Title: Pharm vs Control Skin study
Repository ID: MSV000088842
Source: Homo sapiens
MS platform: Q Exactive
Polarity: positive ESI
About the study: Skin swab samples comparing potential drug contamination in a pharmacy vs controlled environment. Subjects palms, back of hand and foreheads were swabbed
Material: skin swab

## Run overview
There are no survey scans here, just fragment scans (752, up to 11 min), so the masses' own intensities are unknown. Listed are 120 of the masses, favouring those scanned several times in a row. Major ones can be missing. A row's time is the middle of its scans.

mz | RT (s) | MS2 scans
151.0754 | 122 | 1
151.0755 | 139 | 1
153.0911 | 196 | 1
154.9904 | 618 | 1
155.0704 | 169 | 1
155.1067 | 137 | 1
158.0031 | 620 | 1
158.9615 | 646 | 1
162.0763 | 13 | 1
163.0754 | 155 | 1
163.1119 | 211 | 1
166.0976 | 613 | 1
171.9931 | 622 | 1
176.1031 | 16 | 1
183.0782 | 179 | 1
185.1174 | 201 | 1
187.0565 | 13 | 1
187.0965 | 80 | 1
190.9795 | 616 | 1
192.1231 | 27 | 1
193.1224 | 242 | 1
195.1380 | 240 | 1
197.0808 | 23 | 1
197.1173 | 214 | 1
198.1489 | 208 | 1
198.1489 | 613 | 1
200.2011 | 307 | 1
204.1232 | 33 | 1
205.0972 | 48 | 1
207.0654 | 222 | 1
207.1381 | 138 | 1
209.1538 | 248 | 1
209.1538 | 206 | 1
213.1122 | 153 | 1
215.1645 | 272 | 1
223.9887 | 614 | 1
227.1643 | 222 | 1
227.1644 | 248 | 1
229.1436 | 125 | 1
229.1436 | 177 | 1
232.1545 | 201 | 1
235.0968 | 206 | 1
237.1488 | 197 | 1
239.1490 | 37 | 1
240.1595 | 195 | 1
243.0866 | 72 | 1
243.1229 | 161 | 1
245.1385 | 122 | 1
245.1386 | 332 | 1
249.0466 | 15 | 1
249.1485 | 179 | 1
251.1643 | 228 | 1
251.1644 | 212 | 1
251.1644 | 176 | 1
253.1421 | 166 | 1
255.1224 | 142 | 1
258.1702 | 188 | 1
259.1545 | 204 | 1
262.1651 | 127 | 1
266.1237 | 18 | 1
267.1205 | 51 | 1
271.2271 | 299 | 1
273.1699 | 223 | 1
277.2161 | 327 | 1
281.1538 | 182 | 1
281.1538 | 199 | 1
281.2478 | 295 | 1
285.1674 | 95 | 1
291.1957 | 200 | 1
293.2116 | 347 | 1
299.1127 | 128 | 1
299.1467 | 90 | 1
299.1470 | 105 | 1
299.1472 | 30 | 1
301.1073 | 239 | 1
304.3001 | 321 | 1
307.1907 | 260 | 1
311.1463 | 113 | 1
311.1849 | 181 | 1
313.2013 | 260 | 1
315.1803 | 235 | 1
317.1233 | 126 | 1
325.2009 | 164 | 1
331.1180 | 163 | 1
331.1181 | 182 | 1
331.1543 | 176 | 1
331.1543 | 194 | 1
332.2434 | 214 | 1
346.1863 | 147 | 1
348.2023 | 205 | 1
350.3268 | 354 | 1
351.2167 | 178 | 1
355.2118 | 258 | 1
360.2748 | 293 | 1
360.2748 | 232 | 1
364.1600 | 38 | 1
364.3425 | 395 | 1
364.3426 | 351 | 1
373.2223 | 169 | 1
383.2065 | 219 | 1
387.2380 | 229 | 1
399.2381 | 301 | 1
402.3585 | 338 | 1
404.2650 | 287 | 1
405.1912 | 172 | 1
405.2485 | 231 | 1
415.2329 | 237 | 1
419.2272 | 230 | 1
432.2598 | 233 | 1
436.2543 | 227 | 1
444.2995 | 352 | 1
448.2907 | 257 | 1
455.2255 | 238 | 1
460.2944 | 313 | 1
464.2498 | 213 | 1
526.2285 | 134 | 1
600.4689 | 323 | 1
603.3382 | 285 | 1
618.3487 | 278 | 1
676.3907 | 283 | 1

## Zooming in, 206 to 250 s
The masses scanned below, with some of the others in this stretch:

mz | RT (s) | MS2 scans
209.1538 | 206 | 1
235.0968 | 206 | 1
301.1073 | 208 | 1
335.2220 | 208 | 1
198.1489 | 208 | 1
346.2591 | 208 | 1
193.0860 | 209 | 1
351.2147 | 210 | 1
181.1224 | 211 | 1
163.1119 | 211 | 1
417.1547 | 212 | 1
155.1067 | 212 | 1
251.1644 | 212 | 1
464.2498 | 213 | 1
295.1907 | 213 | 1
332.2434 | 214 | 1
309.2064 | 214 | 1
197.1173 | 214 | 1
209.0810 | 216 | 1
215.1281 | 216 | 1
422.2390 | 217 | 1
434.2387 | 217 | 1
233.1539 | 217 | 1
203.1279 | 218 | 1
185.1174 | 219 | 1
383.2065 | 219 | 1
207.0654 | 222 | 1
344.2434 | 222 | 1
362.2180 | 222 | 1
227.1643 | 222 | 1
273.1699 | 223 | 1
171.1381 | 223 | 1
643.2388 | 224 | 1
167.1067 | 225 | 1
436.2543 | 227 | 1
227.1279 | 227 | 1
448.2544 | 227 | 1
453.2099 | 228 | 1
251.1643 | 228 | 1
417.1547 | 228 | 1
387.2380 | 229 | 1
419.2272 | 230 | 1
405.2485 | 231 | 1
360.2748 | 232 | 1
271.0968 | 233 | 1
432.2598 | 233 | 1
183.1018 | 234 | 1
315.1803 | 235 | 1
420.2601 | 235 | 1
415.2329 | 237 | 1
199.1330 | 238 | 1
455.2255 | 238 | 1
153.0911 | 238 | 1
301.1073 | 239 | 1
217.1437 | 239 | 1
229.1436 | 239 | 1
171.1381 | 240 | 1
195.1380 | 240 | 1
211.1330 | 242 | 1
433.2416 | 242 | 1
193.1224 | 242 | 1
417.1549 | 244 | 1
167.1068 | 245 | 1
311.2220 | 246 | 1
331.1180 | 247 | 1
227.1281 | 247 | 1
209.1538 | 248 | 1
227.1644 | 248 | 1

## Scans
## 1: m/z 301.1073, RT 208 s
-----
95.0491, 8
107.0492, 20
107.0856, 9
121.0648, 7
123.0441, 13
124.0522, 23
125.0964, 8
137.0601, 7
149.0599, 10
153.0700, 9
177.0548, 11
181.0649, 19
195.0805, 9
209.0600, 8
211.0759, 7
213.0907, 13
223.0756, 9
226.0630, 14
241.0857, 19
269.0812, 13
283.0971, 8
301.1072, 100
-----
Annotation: Likely formula C17H16O5 ([M+H]+, ion C17H17O5+). Estimated probability 0.75. Class: Stilbenes.
Assigned peaks: 95.0491 C6H7O+ | 107.0492 C7H7O+ (C10H10O4 lost) | 107.0856 C8H11+ (C9H6O5 lost) | 121.0648 C8H9O+ (C9H8O4 lost) | 123.0441 C7H7O2+ (C10H10O3 lost) | 124.0522 C7H8O2+• | 137.0601 C8H9O2+ (C9H8O3 lost) | 149.0599 C9H9O2+ (C8H8O3 lost) | 153.0700 C12H9+ (C5H8O5 lost) | 177.0548 C10H9O3+ (C7H8O2 lost) | 181.0649 C13H9O+ (C4H8O4 lost) | 195.0805 C14H11O+ (C3H6O4 lost) | 209.0600 C14H9O2+ (C3H8O3 lost) | 211.0759 C14H11O2+ (C3H6O3 lost) | 213.0907 C14H13O2+ (C3H4O3 lost) | 223.0756 C15H11O2+ (C2H6O3 lost) | 226.0630 C14H10O3+• | 241.0857 C15H13O3+ (C2H4O2 lost) | 269.0812 C16H13O4+ (CH4O lost) | 283.0971 C17H15O4+ (H2O lost) | 301.1072 C17H17O5+ precursor

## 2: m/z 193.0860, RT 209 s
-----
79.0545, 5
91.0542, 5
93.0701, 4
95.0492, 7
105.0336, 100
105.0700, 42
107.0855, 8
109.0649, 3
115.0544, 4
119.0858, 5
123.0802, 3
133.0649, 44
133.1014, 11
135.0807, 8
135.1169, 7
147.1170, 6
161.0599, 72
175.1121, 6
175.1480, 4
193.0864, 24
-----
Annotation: Composition C11H13O3+; not identified further. Estimated probability 1.00.
Assigned peaks: 79.0545 C6H7+ (C5H6O3 lost) | 91.0542 C7H7+ (C4H6O3 lost) | 95.0492 C6H7O+ (C5H6O2 lost) | 105.0336 C7H5O+ (C4H8O2 lost) | 105.0700 C8H9+ (C3H4O3 lost) | 107.0855 C8H11+ (C3H2O3 lost) | 119.0858 C9H11+ (C2H2O3 lost) | 133.0649 C9H9O+ (C2H4O2 lost) | 135.0807 C9H11O+ (C2H2O2 lost) | 161.0599 C10H9O2+ (CH4O lost) | 193.0864 C11H13O3+ precursor

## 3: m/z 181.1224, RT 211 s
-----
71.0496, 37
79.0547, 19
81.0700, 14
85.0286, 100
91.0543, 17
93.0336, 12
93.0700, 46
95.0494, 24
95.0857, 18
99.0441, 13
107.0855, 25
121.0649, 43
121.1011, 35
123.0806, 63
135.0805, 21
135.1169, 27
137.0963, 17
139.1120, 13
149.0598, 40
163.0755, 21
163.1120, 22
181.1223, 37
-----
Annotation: Composition C11H17O2+; not identified further. Estimated probability 1.00.
Assigned peaks: 71.0496 C4H7O+ (C7H10O lost) | 79.0547 C6H7+ (C5H10O2 lost) | 81.0700 C6H9+ (C5H8O2 lost) | 85.0286 C4H5O2+ (C7H12 lost) | 91.0543 C7H7+ (C4H10O2 lost) | 93.0336 C6H5O+ (C5H12O lost) | 93.0700 C7H9+ (C4H8O2 lost) | 95.0494 C6H7O+ (C5H10O lost) | 95.0857 C7H11+ (C4H6O2 lost) | 99.0441 C5H7O2+ (C6H10 lost) | 107.0855 C8H11+ (C3H6O2 lost) | 121.0649 C8H9O+ (C3H8O lost) | 121.1011 C9H13+ (C2H4O2 lost) | 135.0805 C9H11O+ (C2H6O lost) | 135.1169 C10H15+ (CH2O2 lost) | 137.0963 C9H13O+ (C2H4O lost) | 139.1120 C9H15O+ (C2H2O lost) | 163.1120 C11H15O+ (H2O lost) | 181.1223 C11H17O2+ precursor

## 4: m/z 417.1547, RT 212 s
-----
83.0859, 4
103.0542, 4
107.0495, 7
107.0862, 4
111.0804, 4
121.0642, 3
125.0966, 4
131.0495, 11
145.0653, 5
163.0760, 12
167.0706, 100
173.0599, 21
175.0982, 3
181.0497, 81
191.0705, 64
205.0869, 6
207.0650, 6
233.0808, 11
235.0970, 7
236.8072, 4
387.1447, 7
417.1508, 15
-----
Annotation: Composition C22H25O8+; not identified further. Estimated probability 1.00. Class: Furanoid lignans.
Assigned peaks: 103.0542 C8H7+ | 107.0495 C7H7O+ | 107.0862 C8H11+ | 125.0966 C8H13O+ | 131.0495 C9H7O+ | 145.0653 C10H9O+ | 163.0760 C10H11O2+ | 167.0706 C9H11O3+ | 173.0599 C11H9O2+ | 181.0497 C9H9O4+ | 191.0705 C11H11O3+ | 205.0869 C12H13O3+ | 207.0650 C11H11O4+ | 233.0808 C13H13O4+ (C9H12O4 lost) | 235.0970 C13H15O4+ (C9H10O4 lost) | 387.1447 C21H23O7+ (CH2O lost) | 417.1508 C22H25O8+ precursor

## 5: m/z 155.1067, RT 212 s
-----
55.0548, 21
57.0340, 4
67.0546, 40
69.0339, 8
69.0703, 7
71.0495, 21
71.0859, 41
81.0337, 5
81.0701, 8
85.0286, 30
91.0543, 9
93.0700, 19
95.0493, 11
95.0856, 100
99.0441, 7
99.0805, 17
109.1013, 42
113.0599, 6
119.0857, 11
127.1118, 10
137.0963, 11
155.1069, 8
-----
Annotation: Composition C9H15O2+; not identified further. Estimated probability 1.00.
Assigned peaks: 55.0548 C4H7+ (C5H8O2 lost) | 67.0546 C5H7+ (C4H8O2 lost) | 69.0339 C4H5O+ (C5H10O lost) | 69.0703 C5H9+ (C4H6O2 lost) | 71.0495 C4H7O+ (C5H8O lost) | 71.0859 C5H11+ (C4H4O2 lost) | 81.0337 C5H5O+ (C4H10O lost) | 81.0701 C6H9+ (C3H6O2 lost) | 85.0286 C4H5O2+ (C5H10 lost) | 91.0543 C7H7+ | 93.0700 C7H9+ (C2H6O2 lost) | 95.0493 C6H7O+ (C3H8O lost) | 95.0856 C7H11+ (C2H4O2 lost) | 99.0441 C5H7O2+ (C4H8 lost) | 99.0805 C6H11O+ (C3H4O lost) | 109.1013 C8H13+ (CH2O2 lost) | 113.0599 C6H9O2+ (C3H6 lost) | 119.0857 C9H11+ (2 H2O lost) | 127.1118 C8H15O+ (CO lost) | 137.0963 C9H13O+ (H2O lost) | 155.1069 C9H15O2+ precursor

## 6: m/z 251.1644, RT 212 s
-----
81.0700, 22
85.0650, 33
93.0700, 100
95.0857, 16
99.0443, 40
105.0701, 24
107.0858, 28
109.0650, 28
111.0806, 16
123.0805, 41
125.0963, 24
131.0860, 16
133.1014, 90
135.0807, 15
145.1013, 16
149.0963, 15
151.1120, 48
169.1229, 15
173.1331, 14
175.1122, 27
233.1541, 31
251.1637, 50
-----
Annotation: Composition C15H23O3+; not identified further. Estimated probability 1.00.
Assigned peaks: 81.0700 C6H9+ (C9H14O3 lost) | 85.0650 C5H9O+ (C10H14O2 lost) | 93.0700 C7H9+ (C8H14O3 lost) | 95.0857 C7H11+ (C8H12O3 lost) | 99.0443 C5H7O2+ (C10H16O lost) | 105.0701 C8H9+ (C7H14O3 lost) | 107.0858 C8H11+ (C7H12O3 lost) | 109.0650 C7H9O+ (C8H14O2 lost) | 111.0806 C7H11O+ (C8H12O2 lost) | 125.0963 C8H13O+ (C7H10O2 lost) | 131.0860 C10H11+ (C5H12O3 lost) | 133.1014 C10H13+ (C5H10O3 lost) | 135.0807 C9H11O+ (C6H12O2 lost) | 145.1013 C11H13+ (C4H10O3 lost) | 149.0963 C10H13O+ (C5H10O2 lost) | 151.1120 C10H15O+ (C5H8O2 lost) | 169.1229 C10H17O2+ (C5H6O lost) | 173.1331 C13H17+ (C2H6O3 lost) | 175.1122 C12H15O+ (C3H8O2 lost) | 233.1541 C15H21O2+ (H2O lost) | 251.1637 C15H23O3+ precursor

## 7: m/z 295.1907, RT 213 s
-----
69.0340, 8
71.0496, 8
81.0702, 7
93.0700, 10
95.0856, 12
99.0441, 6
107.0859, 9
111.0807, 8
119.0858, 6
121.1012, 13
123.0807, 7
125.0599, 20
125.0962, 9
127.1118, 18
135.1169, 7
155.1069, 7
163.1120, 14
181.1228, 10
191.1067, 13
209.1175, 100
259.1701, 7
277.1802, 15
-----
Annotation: Composition C17H27O4+; not identified further. Estimated probability 1.00.
Assigned peaks: 69.0340 C4H5O+ | 71.0496 C4H7O+ | 81.0702 C6H9+ | 93.0700 C7H9+ | 95.0856 C7H11+ | 99.0441 C5H7O2+ (C12H20O2 lost) | 107.0859 C8H11+ (C9H16O4 lost) | 111.0807 C7H11O+ (C10H16O3 lost) | 119.0858 C9H11+ (C8H16O4 lost) | 121.1012 C9H13+ (C8H14O4 lost) | 125.0599 C7H9O2+ (C10H18O2 lost) | 125.0962 C8H13O+ (C9H14O3 lost) | 127.1118 C8H15O+ (C9H12O3 lost) | 135.1169 C10H15+ (C7H12O4 lost) | 155.1069 C9H15O2+ (C8H12O2 lost) | 163.1120 C11H15O+ (C6H12O3 lost) | 181.1228 C11H17O2+ (C6H10O2 lost) | 191.1067 C12H15O2+ (C5H12O2 lost) | 209.1175 C12H17O3+ (C5H10O lost) | 259.1701 C17H23O2+ (2 H2O lost) | 277.1802 C17H25O3+ (H2O lost)

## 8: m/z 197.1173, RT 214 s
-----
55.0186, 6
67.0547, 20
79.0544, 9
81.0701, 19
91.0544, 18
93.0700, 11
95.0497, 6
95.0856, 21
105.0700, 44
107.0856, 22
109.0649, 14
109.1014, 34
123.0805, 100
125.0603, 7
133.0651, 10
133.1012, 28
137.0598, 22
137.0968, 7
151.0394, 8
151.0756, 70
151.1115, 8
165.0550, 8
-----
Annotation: Composition C11H17O3+; not identified further. Estimated probability 1.00.
Assigned peaks: 55.0186 C3H3O+ (C8H14O2 lost) | 67.0547 C5H7+ (C6H10O3 lost) | 79.0544 C6H7+ (C5H10O3 lost) | 81.0701 C6H9+ (C5H8O3 lost) | 91.0544 C7H7+ (C4H10O3 lost) | 93.0700 C7H9+ (C4H8O3 lost) | 95.0497 C6H7O+ (C5H10O2 lost) | 95.0856 C7H11+ (C4H6O3 lost) | 105.0700 C8H9+ (C3H8O3 lost) | 107.0856 C8H11+ (C3H6O3 lost) | 109.0649 C7H9O+ (C4H8O2 lost) | 109.1014 C8H13+ (C3H4O3 lost) | 125.0603 C7H9O2+ (C4H8O lost) | 133.0651 C9H9O+ | 133.1012 C10H13+ (CH2O2 + H2O lost) | 137.0598 C8H9O2+ (C3H8O lost) | 137.0968 C9H13O+ (C2H4O2 lost) | 151.0756 C9H11O2+ (C2H6O lost) | 151.1115 C10H15O+ (CH2O2 lost)

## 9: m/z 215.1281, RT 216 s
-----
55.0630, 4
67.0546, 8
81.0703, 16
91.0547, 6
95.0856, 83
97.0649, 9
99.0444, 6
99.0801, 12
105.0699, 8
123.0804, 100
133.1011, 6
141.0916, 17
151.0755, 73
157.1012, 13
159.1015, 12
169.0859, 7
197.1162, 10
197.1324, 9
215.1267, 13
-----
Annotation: Likely formula C11H18O4 ([M+H]+, ion C11H19O4+). Estimated probability 0.83.
Assigned peaks: 67.0546 C5H7+ (C6H12O4 lost) | 81.0703 C6H9+ (C5H10O4 lost) | 91.0547 C7H7+ | 95.0856 C7H11+ (C4H8O4 lost) | 97.0649 C6H9O+ (C5H10O3 lost) | 99.0444 C5H7O2+ (C6H12O2 lost) | 99.0801 C6H11O+ (C5H8O3 lost) | 105.0699 C8H9+ | 133.1011 C10H13+ | 141.0916 C8H13O2+ (C3H6O2 lost) | 151.0755 C9H11O2+ | 159.1015 C8H15O3+ (C3H4O lost) | 169.0859 C9H13O3+ (C2H6O lost) | 215.1267 C11H19O4+ precursor

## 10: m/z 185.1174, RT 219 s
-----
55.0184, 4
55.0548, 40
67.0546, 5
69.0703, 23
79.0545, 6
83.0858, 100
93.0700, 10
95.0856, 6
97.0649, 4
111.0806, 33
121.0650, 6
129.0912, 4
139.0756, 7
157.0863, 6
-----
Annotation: Composition C10H17O3+; not identified further. Estimated probability 1.00.
Assigned peaks: 55.0184 C3H3O+ (C7H14O2 lost) | 55.0548 C4H7+ (C6H10O3 lost) | 67.0546 C5H7+ (C5H10O3 lost) | 69.0703 C5H9+ (C5H8O3 lost) | 79.0545 C6H7+ (C4H10O3 lost) | 83.0858 C6H11+ (C4H6O3 lost) | 93.0700 C7H9+ (C3H8O3 lost) | 95.0856 C7H11+ (C3H6O3 lost) | 97.0649 C6H9O+ (C4H8O2 lost) | 111.0806 C7H11O+ (C3H6O2 lost) | 121.0650 C8H9O+ | 139.0756 C8H11O2+ (C2H6O lost) | 157.0863 C8H13O3+ (C2H4 lost)
Ranked candidates for C10H18O4 [M+H-H2O]+: 8-ethoxy-8-oxooctanoic acid, CCOC(=O)CCCCCCC(=O)O, p=0.37 | Sebacic acid, O=C(O)CCCCCCCCC(=O)O, p=0.06 | none of these, p=0.57

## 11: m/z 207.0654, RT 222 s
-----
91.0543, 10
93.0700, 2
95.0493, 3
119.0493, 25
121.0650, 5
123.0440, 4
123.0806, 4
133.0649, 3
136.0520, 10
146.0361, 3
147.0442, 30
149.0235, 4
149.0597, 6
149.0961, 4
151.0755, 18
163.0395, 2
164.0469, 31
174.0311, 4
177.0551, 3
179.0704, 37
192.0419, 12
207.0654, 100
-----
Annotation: Level 3: related to the [M+H-H2O]+ ion of 3,4-Dimethoxycinnamic acid, COc1ccc(C=CC(=O)O)cc1OC, with +O (+15.9949 Da). (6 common, 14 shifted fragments) That gives C11H11O4+. The scaffold is a hypothesis.
Assigned peaks: 91.0543 C7H7+ (C4H4O4 lost) | 95.0493 C6H7O+ (C5H4O3 lost) | 119.0493 C8H7O+ (C3H4O3 lost) | 121.0650 C8H9O+ (C3H2O3 lost) | 123.0440 C7H7O2+ (C4H4O2 lost) | 133.0649 C9H9O+ (C2H2O3 lost) | 136.0520 C8H8O2+• | 147.0442 C9H7O2+ (C2H4O2 lost) | 149.0235 C8H5O3+ (C3H6O lost) | 149.0597 C9H9O2+ (C2H2O2 lost) | 151.0755 C9H11O2+ (C2O2 lost) | 163.0395 C9H7O3+ (C2H4O lost) | 164.0469 C9H8O3+• | 177.0551 C10H9O3+ (CH2O lost) | 179.0704 C10H11O3+ (CO lost) | 192.0419 C10H8O4+• | 207.0654 C11H11O4+ precursor

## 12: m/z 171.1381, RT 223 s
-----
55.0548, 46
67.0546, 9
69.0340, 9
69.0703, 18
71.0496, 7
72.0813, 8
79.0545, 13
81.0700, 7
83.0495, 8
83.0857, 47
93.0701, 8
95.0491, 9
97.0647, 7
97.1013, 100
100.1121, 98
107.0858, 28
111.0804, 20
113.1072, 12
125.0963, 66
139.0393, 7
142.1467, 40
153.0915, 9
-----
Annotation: Composition C10H19O2+; not identified further. Estimated probability 1.00.
Assigned peaks: 55.0548 C4H7+ (C6H12O2 lost) | 67.0546 C5H7+ (C5H12O2 lost) | 69.0340 C4H5O+ (C6H14O lost) | 69.0703 C5H9+ (C5H10O2 lost) | 71.0496 C4H7O+ (C6H12O lost) | 79.0545 C6H7+ | 81.0700 C6H9+ (C4H10O2 lost) | 83.0495 C5H7O+ (C5H12O lost) | 83.0857 C6H11+ (C4H8O2 lost) | 93.0701 C7H9+ | 97.0647 C6H9O+ (C4H10O lost) | 97.1013 C7H13+ (C3H6O2 lost) | 107.0858 C8H11+ | 111.0804 C7H11O+ (C3H8O lost) | 125.0963 C8H13O+ (C2H6O lost)

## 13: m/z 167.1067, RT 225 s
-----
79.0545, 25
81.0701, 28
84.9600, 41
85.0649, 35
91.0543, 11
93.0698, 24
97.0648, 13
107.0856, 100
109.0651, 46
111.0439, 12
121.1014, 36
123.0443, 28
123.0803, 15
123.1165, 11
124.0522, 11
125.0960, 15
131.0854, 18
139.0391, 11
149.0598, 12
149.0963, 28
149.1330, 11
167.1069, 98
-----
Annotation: Composition C10H15O2+; not identified further. Estimated probability 1.00.
Assigned peaks: 79.0545 C6H7+ (C4H8O2 lost) | 81.0701 C6H9+ (C4H6O2 lost) | 85.0649 C5H9O+ (C5H6O lost) | 91.0543 C7H7+ (C3H8O2 lost) | 93.0698 C7H9+ (C3H6O2 lost) | 97.0648 C6H9O+ (C4H6O lost) | 107.0856 C8H11+ (C2H4O2 lost) | 109.0651 C7H9O+ (C3H6O lost) | 111.0439 C6H7O2+ (C4H8 lost) | 121.1014 C9H13+ (CH2O2 lost) | 123.0443 C7H7O2+ (C3H8 lost) | 123.1165 C9H15+ (CO2 lost) | 124.0522 C7H8O2+• | 125.0960 C8H13O+ (C2H2O lost) | 131.0854 C10H11+ (2 H2O lost) | 149.0963 C10H13O+ (H2O lost) | 167.1069 C10H15O2+ precursor

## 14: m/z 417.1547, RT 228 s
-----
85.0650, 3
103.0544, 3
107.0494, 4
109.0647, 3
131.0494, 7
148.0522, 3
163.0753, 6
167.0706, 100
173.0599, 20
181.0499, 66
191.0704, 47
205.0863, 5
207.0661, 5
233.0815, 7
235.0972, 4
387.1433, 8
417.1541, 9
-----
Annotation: Composition C22H25O8+; not identified further. Estimated probability 1.00. Class: Furanoid lignans.
Assigned peaks: 107.0494 C7H7O+ | 131.0494 C9H7O+ | 163.0753 C10H11O2+ | 167.0706 C9H11O3+ | 173.0599 C11H9O2+ | 181.0499 C9H9O4+ | 191.0704 C11H11O3+ | 205.0863 C12H13O3+ | 207.0661 C11H11O4+ | 233.0815 C13H13O4+ (C9H12O4 lost) | 387.1433 C21H23O7+ (CH2O lost) | 417.1541 C22H25O8+ precursor

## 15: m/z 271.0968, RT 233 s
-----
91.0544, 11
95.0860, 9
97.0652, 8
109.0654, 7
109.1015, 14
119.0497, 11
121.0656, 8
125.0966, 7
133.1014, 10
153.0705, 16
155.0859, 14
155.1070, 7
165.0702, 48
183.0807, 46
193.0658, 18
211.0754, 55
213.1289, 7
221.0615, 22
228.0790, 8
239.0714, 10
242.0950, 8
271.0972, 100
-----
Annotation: Likely formula C16H14O4 ([M+H]+, ion C16H15O4+). Estimated probability 0.92. Class: Stilbenes.
Assigned peaks: 91.0544 C7H7+ (C9H8O4 lost) | 97.0652 C6H9O+ (C10H6O3 lost) | 109.0654 C7H9O+ (C9H6O3 lost) | 119.0497 C8H7O+ (C8H8O3 lost) | 121.0656 C8H9O+ (C8H6O3 lost) | 153.0705 C12H9+ (C4H6O4 lost) | 155.0859 C12H11+ (C4H4O4 lost) | 165.0702 C13H9+ (C3H6O4 lost) | 183.0807 C13H11O+ (C3H4O3 lost) | 193.0658 C14H9O+ (C2H6O3 lost) | 211.0754 C14H11O2+ (C2H4O2 lost) | 228.0790 C14H12O3+• | 239.0714 C15H11O3+ (CH4O lost) | 242.0950 C15H14O3+• | 271.0972 C16H15O4+ precursor
Ranked candidates for C16H14O4 [M+H]+: COc1cc(C=Cc2ccc(O)c(C=O)c2)ccc1O, p=0.12 | COc1cc(C=Cc2ccc(O)cc2)cc(C=O)c1O (in silico), p=0.05 | none of these, p=0.83

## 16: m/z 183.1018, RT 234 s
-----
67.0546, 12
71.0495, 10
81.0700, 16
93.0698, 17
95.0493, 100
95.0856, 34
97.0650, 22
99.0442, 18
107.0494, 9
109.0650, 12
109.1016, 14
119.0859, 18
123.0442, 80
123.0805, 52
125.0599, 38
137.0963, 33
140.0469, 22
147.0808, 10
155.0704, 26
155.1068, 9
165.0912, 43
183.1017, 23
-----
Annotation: Composition C10H15O3+; not identified further. Estimated probability 1.00.
Assigned peaks: 67.0546 C5H7+ (C5H8O3 lost) | 71.0495 C4H7O+ (C6H8O2 lost) | 81.0700 C6H9+ (C4H6O3 lost) | 93.0698 C7H9+ (C3H6O3 lost) | 95.0493 C6H7O+ (C4H8O2 lost) | 95.0856 C7H11+ (C3H4O3 lost) | 97.0650 C6H9O+ (C4H6O2 lost) | 99.0442 C5H7O2+ (C5H8O lost) | 107.0494 C7H7O+ (C3H8O2 lost) | 109.0650 C7H9O+ (C3H6O2 lost) | 109.1016 C8H13+ (C2H2O3 lost) | 119.0859 C9H11+ (CH2O2 + H2O lost) | 123.0442 C7H7O2+ (C3H8O lost) | 125.0599 C7H9O2+ (C3H6O lost) | 137.0963 C9H13O+ (CH2O2 lost) | 140.0469 C7H8O3+• | 147.0808 C10H11O+ (2 H2O lost) | 155.0704 C8H11O3+ (C2H4 lost) | 155.1068 C9H15O2+ (CO lost) | 165.0912 C10H13O2+ (H2O lost) | 183.1017 C10H15O3+ precursor

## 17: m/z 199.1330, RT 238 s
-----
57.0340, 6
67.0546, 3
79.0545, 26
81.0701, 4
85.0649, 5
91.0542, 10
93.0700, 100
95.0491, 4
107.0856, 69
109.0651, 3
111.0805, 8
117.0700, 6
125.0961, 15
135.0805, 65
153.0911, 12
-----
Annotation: Composition C11H19O3+; not identified further. Estimated probability 1.00.
Assigned peaks: 57.0340 C3H5O+ (C8H14O2 lost) | 79.0545 C6H7+ (C5H12O3 lost) | 81.0701 C6H9+ (C5H10O3 lost) | 85.0649 C5H9O+ (C6H10O2 lost) | 91.0542 C7H7+ | 93.0700 C7H9+ (C4H10O3 lost) | 107.0856 C8H11+ (C3H8O3 lost) | 111.0805 C7H11O+ (C4H8O2 lost) | 117.0700 C9H9+ | 125.0961 C8H13O+ (C3H6O2 lost) | 135.0805 C9H11O+ | 153.0911 C9H13O2+ (C2H6O lost)

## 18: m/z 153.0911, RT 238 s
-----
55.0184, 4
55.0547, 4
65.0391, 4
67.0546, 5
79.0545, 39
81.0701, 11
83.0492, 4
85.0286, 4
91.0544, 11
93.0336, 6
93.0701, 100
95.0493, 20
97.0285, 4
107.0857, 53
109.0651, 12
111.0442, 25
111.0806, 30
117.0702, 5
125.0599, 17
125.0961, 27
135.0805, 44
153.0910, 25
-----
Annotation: Composition C9H13O2+; not identified further. Estimated probability 1.00.
Assigned peaks: 55.0184 C3H3O+ (C6H10O lost) | 67.0546 C5H7+ (C4H6O2 lost) | 79.0545 C6H7+ (C3H6O2 lost) | 81.0701 C6H9+ (C3H4O2 lost) | 91.0544 C7H7+ (C2H6O2 lost) | 93.0336 C6H5O+ (C3H8O lost) | 93.0701 C7H9+ (C2H4O2 lost) | 95.0493 C6H7O+ (C3H6O lost) | 97.0285 C5H5O2+ (C4H8 lost) | 107.0857 C8H11+ (CH2O2 lost) | 109.0651 C7H9O+ (C2H4O lost) | 111.0442 C6H7O2+ (C3H6 lost) | 111.0806 C7H11O+ (C2H2O lost) | 117.0702 C9H9+ (2 H2O lost) | 125.0599 C7H9O2+ (C2H4 lost) | 125.0961 C8H13O+ (CO lost) | 135.0805 C9H11O+ (H2O lost) | 153.0910 C9H13O2+ precursor

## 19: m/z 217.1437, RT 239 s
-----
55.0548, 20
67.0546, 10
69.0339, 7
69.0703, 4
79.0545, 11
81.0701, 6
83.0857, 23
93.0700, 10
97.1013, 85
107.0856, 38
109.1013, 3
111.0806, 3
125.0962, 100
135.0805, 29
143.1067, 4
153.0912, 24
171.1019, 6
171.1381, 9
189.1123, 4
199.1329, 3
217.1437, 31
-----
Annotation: [M+H]+ of C11H20O4; a weak lead is azelaic acid monoethyl ester, CCOC(=O)CCCCCCCC(=O)O or something close to it. Estimated probability 0.51.
Assigned peaks: 55.0548 C4H7+ (C7H14O4 lost) | 67.0546 C5H7+ (C6H14O4 lost) | 69.0339 C4H5O+ (C7H16O3 lost) | 69.0703 C5H9+ (C6H12O4 lost) | 79.0545 C6H7+ | 81.0701 C6H9+ (C5H12O4 lost) | 83.0857 C6H11+ (C5H10O4 lost) | 93.0700 C7H9+ | 97.1013 C7H13+ (C4H8O4 lost) | 107.0856 C8H11+ | 125.0962 C8H13O+ (C3H8O3 lost) | 135.0805 C9H11O+ | 143.1067 C8H15O2+ (C3H6O2 lost) | 153.0912 C9H13O2+ | 171.1019 C9H15O3+ (C2H6O lost) | 171.1381 C10H19O2+ (CH2O2 lost) | 189.1123 C9H17O4+ (C2H4 lost) | 217.1437 C11H21O4+ precursor
Ranked candidates for C11H20O4 [M+H]+: azelaic acid monoethyl ester, CCOC(=O)CCCCCCCC(=O)O, p=0.47 | Undecanedioic acid, O=C(O)CCCCCCCCCC(=O)O, p=0.03 | none of these, p=0.50

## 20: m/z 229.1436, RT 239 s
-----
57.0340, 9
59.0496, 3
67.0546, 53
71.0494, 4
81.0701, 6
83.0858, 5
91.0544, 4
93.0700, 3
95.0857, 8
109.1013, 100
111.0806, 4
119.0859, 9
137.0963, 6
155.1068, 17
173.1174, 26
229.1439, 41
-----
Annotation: Likely formula C12H20O4 ([M+H]+, ion C12H21O4+). Estimated probability 0.96.
Assigned peaks: 57.0340 C3H5O+ (C9H16O3 lost) | 67.0546 C5H7+ (C7H14O4 lost) | 81.0701 C6H9+ (C6H12O4 lost) | 83.0858 C6H11+ (C6H10O4 lost) | 91.0544 C7H7+ | 95.0857 C7H11+ (C5H10O4 lost) | 109.1013 C8H13+ (C4H8O4 lost) | 119.0859 C9H11+ | 137.0963 C9H13O+ (C3H8O3 lost) | 155.1068 C9H15O2+ (C3H6O2 lost) | 173.1174 C9H17O3+ (C3H4O lost) | 229.1439 C12H21O4+ precursor

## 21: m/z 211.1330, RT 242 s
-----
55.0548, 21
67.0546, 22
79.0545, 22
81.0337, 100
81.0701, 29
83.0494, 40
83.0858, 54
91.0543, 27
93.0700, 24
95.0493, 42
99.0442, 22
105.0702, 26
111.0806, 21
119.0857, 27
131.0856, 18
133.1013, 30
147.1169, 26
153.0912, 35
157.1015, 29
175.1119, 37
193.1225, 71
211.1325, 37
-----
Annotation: Composition C12H19O3+; not identified further. Estimated probability 1.00.
Assigned peaks: 55.0548 C4H7+ (C8H12O3 lost) | 67.0546 C5H7+ (C7H12O3 lost) | 79.0545 C6H7+ (C6H12O3 lost) | 81.0337 C5H5O+ (C7H14O2 lost) | 81.0701 C6H9+ (C6H10O3 lost) | 83.0494 C5H7O+ (C7H12O2 lost) | 83.0858 C6H11+ (C6H8O3 lost) | 91.0543 C7H7+ (C5H12O3 lost) | 93.0700 C7H9+ (C5H10O3 lost) | 95.0493 C6H7O+ (C6H12O2 lost) | 99.0442 C5H7O2+ (C7H12O lost) | 105.0702 C8H9+ (C4H10O3 lost) | 111.0806 C7H11O+ (C5H8O2 lost) | 119.0857 C9H11+ (C3H8O3 lost) | 131.0856 C10H11+ | 133.1013 C10H13+ (C2H6O3 lost) | 147.1169 C11H15+ (CH2O2 + H2O lost) | 153.0912 C9H13O2+ (C3H6O lost) | 157.1015 C12H13+ (3 H2O lost) | 175.1119 C12H15O+ (2 H2O lost) | 193.1225 C12H17O2+ (H2O lost) | 211.1325 C12H19O3+ precursor

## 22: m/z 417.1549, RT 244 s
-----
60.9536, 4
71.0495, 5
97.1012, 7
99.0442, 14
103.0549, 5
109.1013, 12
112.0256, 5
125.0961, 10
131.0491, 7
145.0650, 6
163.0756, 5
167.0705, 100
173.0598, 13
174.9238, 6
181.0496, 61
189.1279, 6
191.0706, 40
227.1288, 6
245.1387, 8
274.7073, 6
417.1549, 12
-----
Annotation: Composition C22H25O8+; not identified further. Estimated probability 1.00. Class: Furanoid lignans.
Assigned peaks: 71.0495 C4H7O+ | 97.1012 C7H13+ | 99.0442 C5H7O2+ | 103.0549 C8H7+ | 109.1013 C8H13+ | 125.0961 C8H13O+ | 131.0491 C9H7O+ | 145.0650 C10H9O+ | 163.0756 C10H11O2+ | 167.0705 C9H11O3+ | 173.0598 C11H9O2+ | 181.0496 C9H9O4+ | 189.1279 C13H17O+ | 191.0706 C11H11O3+ | 227.1288 C12H19O4+ (C10H6O4 lost) | 417.1549 C22H25O8+ precursor

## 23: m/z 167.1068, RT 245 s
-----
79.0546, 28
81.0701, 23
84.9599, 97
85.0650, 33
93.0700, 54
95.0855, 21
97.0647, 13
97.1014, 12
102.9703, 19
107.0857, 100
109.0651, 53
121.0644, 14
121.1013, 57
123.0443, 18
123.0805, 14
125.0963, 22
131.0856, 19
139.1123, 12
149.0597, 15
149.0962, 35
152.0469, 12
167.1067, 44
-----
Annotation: Composition C10H15O2+; not identified further. Estimated probability 1.00.
Assigned peaks: 79.0546 C6H7+ (C4H8O2 lost) | 81.0701 C6H9+ (C4H6O2 lost) | 85.0650 C5H9O+ (C5H6O lost) | 93.0700 C7H9+ (C3H6O2 lost) | 95.0855 C7H11+ (C3H4O2 lost) | 97.0647 C6H9O+ (C4H6O lost) | 97.1014 C7H13+ (C3H2O2 lost) | 107.0857 C8H11+ (C2H4O2 lost) | 109.0651 C7H9O+ (C3H6O lost) | 121.0644 C8H9O+ (C2H6O lost) | 121.1013 C9H13+ (CH2O2 lost) | 123.0443 C7H7O2+ (C3H8 lost) | 125.0963 C8H13O+ (C2H2O lost) | 131.0856 C10H11+ (2 H2O lost) | 139.1123 C9H15O+ (CO lost) | 149.0962 C10H13O+ (H2O lost) | 167.1067 C10H15O2+ precursor

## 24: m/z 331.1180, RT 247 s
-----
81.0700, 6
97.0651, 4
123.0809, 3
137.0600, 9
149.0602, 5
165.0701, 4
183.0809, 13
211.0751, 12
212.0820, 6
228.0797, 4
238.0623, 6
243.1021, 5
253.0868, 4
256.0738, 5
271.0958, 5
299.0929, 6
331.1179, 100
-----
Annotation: Best ion formula, uncertain: C18H19O6+. Estimated probability 0.89.
Assigned peaks: 81.0700 C6H9+ | 97.0651 C6H9O+ | 137.0600 C8H9O2+ (C10H10O4 lost) | 149.0602 C9H9O2+ (C9H10O4 lost) | 165.0701 C13H9+ (C5H10O6 lost) | 183.0809 C13H11O+ (C5H8O5 lost) | 211.0751 C14H11O2+ (C4H8O4 lost) | 238.0623 C15H10O3+• | 243.1021 C15H15O3+ (C3H4O3 lost) | 253.0868 C16H13O3+ (C2H6O3 lost) | 256.0738 C15H12O4+• | 331.1179 C18H19O6+ precursor

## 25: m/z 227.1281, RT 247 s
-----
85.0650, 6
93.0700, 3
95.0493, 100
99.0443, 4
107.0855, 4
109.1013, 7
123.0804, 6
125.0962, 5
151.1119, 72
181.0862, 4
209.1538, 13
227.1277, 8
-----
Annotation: Composition C12H19O4+; not identified further. Estimated probability 0.99.
Assigned peaks: 85.0650 C5H9O+ (C7H10O3 lost) | 95.0493 C6H7O+ (C6H12O3 lost) | 99.0443 C5H7O2+ (C7H12O2 lost) | 109.1013 C8H13+ (C4H6O4 lost) | 125.0962 C8H13O+ (C4H6O3 lost) | 151.1119 C10H15O+ (C2H4O3 lost) | 227.1277 C12H19O4+ precursor

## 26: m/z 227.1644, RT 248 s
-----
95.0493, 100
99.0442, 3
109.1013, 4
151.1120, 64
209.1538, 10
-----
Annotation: Composition C13H23O3+; not identified further. Estimated probability 1.00.
Assigned peaks: 95.0493 C6H7O+ (C7H16O2 lost) | 109.1013 C8H13+ (C5H10O3 lost) | 151.1120 C10H15O+ (C3H8O2 lost) | 209.1538 C13H21O2+ (H2O lost)

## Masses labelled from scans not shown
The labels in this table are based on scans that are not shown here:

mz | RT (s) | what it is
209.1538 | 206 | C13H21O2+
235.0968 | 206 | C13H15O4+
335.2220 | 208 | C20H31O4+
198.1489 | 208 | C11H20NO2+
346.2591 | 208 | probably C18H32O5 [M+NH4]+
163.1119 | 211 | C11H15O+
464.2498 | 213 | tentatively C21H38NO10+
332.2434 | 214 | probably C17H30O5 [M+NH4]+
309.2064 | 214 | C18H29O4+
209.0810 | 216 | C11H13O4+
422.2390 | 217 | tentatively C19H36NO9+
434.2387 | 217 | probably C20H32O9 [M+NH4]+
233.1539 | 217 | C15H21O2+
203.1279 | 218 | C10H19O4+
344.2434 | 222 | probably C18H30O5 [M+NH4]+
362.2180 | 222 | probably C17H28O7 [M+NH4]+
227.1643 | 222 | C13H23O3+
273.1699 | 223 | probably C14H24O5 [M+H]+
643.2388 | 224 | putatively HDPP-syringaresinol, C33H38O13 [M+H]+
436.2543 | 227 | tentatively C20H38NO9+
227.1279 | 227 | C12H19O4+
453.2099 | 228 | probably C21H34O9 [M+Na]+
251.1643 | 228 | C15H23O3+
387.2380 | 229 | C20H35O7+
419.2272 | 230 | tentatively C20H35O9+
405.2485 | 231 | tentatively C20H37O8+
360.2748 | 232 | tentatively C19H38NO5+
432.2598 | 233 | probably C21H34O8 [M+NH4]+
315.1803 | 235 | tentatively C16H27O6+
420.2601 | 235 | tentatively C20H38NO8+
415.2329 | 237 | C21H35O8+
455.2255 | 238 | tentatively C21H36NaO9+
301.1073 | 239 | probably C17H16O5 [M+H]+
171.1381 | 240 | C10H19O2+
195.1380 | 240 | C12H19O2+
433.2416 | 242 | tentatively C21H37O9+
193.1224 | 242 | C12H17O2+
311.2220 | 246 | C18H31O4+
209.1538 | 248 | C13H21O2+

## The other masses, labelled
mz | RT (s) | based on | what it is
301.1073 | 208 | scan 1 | probably C17H16O5 [M+H]+
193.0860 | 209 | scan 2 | C11H13O3+
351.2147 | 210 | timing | probably [M+Na]+ of the molecule that gives 346.2591 (C18H32O5)
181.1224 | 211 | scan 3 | C11H17O2+
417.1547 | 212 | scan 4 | C22H25O8+
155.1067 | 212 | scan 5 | C9H15O2+
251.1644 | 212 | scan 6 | C15H23O3+
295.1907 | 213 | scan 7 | C17H27O4+
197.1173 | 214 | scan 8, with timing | probably [M+H-H2O]+ of the molecule that gives 215.1281 (C11H18O4)
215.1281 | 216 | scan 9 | probably C11H18O4 [M+H]+
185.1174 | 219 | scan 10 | C10H17O3+
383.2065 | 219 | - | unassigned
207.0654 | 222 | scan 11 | C11H11O4+
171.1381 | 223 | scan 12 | C10H19O2+
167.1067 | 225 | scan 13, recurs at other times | C10H15O2+ (perhaps background, or a peak's tail)
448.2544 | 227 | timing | probably [M+NH4]+ of the molecule that gives 453.2099 (C21H34O9)
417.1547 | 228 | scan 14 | C22H25O8+
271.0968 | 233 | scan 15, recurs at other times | probably C16H14O4 [M+H]+ (perhaps background, or a peak's tail)
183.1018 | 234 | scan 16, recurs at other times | C10H15O3+ (perhaps background, or a peak's tail)
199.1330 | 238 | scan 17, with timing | probably [M+H-H2O]+ of the molecule that gives 217.1437 (tentatively azelaic acid monoethyl ester or an isomer)
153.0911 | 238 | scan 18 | C9H13O2+
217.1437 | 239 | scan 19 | tentatively azelaic acid monoethyl ester or an isomer, C11H20O4 [M+H]+
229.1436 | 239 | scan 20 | probably C12H20O4 [M+H]+
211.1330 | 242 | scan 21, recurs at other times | C12H19O3+ (perhaps background, or a peak's tail)
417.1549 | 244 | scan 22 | C22H25O8+
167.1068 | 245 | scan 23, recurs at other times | C10H15O2+ (perhaps background, or a peak's tail)
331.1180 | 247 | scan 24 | tentatively C18H19O6+
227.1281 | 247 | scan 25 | C12H19O4+
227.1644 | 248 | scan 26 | C13H23O3+

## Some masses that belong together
- At 208 s, 2 masses probably come from one molecule, C18H32O5: 346.2591 [M+NH4]+ and 351.2147 [M+Na]+.
- At 216 s, 2 masses probably come from one molecule, C11H18O4: 215.1281 [M+H]+ and 197.1173 [M+H-H2O]+.
- At 228 s, 2 masses probably come from one molecule, C21H34O9: 453.2099 [M+Na]+ and 448.2544 [M+NH4]+.
- At 239 s, 2 masses probably come from one molecule, tentatively azelaic acid monoethyl ester or an isomer (C11H20O4): 217.1437 [M+H]+ and 199.1330 [M+H-H2O]+.